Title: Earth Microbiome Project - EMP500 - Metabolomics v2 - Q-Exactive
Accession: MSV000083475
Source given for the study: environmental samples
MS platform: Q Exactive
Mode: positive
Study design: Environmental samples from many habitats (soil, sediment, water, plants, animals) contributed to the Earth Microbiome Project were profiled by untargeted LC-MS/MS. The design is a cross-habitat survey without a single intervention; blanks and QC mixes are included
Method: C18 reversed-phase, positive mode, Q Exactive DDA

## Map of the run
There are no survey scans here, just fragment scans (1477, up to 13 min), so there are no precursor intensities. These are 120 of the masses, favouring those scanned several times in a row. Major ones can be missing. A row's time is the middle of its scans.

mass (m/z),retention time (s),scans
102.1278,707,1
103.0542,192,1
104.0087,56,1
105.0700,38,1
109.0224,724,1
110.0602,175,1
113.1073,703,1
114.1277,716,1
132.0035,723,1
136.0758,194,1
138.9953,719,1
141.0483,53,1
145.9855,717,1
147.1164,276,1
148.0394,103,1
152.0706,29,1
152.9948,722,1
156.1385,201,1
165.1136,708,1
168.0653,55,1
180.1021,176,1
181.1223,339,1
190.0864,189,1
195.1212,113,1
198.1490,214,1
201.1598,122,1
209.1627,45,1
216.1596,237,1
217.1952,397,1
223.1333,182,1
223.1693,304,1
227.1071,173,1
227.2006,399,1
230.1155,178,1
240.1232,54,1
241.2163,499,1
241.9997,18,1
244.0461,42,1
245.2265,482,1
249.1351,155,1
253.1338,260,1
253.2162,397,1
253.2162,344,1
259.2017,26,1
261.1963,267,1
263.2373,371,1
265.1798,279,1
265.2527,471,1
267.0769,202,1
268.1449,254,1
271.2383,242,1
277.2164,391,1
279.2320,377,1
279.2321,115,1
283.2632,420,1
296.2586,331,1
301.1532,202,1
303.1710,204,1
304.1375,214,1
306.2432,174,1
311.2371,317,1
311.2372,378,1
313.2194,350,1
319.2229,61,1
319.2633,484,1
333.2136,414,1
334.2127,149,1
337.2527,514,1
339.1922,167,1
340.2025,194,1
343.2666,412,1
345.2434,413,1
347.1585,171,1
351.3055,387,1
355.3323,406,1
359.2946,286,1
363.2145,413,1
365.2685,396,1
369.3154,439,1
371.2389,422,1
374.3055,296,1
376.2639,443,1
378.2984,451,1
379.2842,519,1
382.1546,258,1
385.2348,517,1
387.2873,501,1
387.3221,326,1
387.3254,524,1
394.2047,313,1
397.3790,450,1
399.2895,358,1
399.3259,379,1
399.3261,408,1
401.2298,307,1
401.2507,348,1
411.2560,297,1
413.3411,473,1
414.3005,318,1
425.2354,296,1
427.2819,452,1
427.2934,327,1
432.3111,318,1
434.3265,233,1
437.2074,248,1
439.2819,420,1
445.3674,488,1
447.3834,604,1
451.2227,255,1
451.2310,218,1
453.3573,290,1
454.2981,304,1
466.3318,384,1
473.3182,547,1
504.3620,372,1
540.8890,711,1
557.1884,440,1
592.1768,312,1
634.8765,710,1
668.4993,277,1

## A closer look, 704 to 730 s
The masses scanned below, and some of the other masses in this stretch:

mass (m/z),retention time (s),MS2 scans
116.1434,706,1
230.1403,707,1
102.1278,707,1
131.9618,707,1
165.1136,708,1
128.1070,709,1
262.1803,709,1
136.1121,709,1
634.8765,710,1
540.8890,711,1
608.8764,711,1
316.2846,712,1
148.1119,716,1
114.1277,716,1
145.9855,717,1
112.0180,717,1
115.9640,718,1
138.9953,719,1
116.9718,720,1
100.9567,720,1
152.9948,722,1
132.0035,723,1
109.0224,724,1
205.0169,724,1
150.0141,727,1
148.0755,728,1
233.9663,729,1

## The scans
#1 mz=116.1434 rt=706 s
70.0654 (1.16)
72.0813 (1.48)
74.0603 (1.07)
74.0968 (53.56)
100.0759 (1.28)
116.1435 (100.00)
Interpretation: Likely formula C7H17N ([M+H]+, ion C7H18N+). Likely class: Organonitrogen compounds.
Peaks: 116.1435 = precursor; 74.0968 = C4H12N+

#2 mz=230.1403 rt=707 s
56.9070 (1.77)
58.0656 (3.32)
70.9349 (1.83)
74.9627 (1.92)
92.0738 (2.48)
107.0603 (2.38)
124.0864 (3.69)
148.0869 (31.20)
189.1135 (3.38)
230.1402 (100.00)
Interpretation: Likely formula C12H15N5 ([M+H]+, ion C12H16N5+). Likely class: Diazines.
Structure candidates for C12H15N5 [M+H]+, most likely first: Cc1cc(Nc2nc(C)cc(C)n2)nc(C)n1 (in silico) (6%); Cc1cc(C)nc(Nc2nc(C)cc(C)n2)n1 (5%); Cc1cc(Nc2cc(C)nc(C)n2)nc(C)n1 (4%); none of these (85%)
Peaks: 230.1402 = precursor; 189.1135 = C10H13N4+; 148.0869 = C8H10N3+; 124.0864 = C6H10N3+; 107.0603 = C6H7N2+; 58.0656 = C3H8N+

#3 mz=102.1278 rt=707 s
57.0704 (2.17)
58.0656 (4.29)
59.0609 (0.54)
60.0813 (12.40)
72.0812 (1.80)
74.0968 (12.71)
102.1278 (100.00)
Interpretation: Composition C6H16N+; not identified further. Likely class: Organonitrogen compounds.
Peaks: 102.1278 = precursor; 74.0968 = C4H12N+; 72.0812 = C4H10N+; 60.0813 = C3H10N+; 58.0656 = C3H8N+; 57.0704 = C4H9+

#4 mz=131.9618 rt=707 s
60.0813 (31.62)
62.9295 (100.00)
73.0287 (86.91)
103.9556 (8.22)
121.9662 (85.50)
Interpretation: Reads as inorganic or metal-containing ion. This scan alone may not settle the call.

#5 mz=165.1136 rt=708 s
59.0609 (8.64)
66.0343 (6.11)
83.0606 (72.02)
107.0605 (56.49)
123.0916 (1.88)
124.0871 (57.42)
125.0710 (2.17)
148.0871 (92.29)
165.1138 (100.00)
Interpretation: Composition C8H13N4+; not identified further.
Peaks: 165.1138 = precursor; 148.0871 = C8H10N3+; 124.0871 = C6H10N3+; 107.0605 = C6H7N2+; 83.0606 = C4H7N2+; 66.0343 = C4H4N+; 59.0609 = C2H7N2+

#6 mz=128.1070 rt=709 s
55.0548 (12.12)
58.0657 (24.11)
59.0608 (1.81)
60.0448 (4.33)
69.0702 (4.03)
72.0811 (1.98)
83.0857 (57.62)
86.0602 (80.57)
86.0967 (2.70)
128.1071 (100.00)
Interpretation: Likely formula C7H13NO ([M+H]+, ion C7H14NO+).
Peaks: 128.1071 = precursor; 86.0602 = C4H8NO+; 83.0857 = C6H11+; 69.0702 = C5H9+; 60.0448 = C2H6NO+; 58.0657 = C3H8N+; 55.0548 = C4H7+

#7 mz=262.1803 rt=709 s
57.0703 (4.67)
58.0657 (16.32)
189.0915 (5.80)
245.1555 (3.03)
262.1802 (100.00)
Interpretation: Composition C16H24NO2+; not identified further.
Peaks: 262.1802 = precursor; 189.0915 = C12H13O2+; 58.0657 = C3H8N+; 57.0703 = C4H9+

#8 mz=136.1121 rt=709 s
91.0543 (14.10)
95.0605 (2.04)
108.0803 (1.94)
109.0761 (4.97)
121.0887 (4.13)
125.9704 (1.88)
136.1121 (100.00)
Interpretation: Composition C9H14N+; not identified further.
Peaks: 136.1121 = precursor; 108.0803 = C7H10N+; 91.0543 = C7H7+

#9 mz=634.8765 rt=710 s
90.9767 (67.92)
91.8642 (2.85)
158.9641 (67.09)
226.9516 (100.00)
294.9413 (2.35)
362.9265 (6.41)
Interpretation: Reads as salt cluster ion.

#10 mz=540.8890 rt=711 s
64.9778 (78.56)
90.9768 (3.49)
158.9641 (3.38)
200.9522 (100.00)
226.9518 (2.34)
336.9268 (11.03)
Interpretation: Reads as inorganic or metal-containing ion.

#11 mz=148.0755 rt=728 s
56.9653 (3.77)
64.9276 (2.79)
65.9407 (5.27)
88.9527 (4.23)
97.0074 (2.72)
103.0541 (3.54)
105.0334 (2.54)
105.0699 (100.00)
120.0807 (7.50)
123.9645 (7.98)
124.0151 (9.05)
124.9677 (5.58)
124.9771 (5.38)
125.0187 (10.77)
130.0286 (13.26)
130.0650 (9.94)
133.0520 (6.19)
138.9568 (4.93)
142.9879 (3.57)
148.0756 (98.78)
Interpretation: Composition C9H10NO+; not identified further. Likely class: Benzene and substituted derivatives.
Peaks: 148.0756 = precursor; 130.0650 = C9H8N+; 120.0807 = C8H10N+; 105.0699 = C8H9+

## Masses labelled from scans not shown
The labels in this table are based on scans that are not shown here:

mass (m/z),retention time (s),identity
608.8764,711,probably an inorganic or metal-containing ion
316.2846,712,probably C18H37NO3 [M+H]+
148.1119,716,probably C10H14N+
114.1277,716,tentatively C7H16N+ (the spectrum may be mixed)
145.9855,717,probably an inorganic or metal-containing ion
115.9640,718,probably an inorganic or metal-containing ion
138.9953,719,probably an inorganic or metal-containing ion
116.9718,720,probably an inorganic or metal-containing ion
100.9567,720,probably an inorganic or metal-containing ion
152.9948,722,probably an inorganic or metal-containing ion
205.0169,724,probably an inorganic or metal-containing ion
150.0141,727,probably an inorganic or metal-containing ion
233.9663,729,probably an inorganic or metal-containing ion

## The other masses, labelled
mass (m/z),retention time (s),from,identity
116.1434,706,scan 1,probably C7H17N [M+H]+
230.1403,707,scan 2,probably C12H15N5 [M+H]+
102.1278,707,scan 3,C6H16N+
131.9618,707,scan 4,probably an inorganic or metal-containing ion
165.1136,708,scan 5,C8H13N4+
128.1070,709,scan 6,probably C7H13NO [M+H]+
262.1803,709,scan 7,C16H24NO2+
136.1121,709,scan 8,C9H14N+
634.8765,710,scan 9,probably a salt cluster ion
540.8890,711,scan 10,probably an inorganic or metal-containing ion
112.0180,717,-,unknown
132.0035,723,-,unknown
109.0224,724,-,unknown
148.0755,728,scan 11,C9H10NO+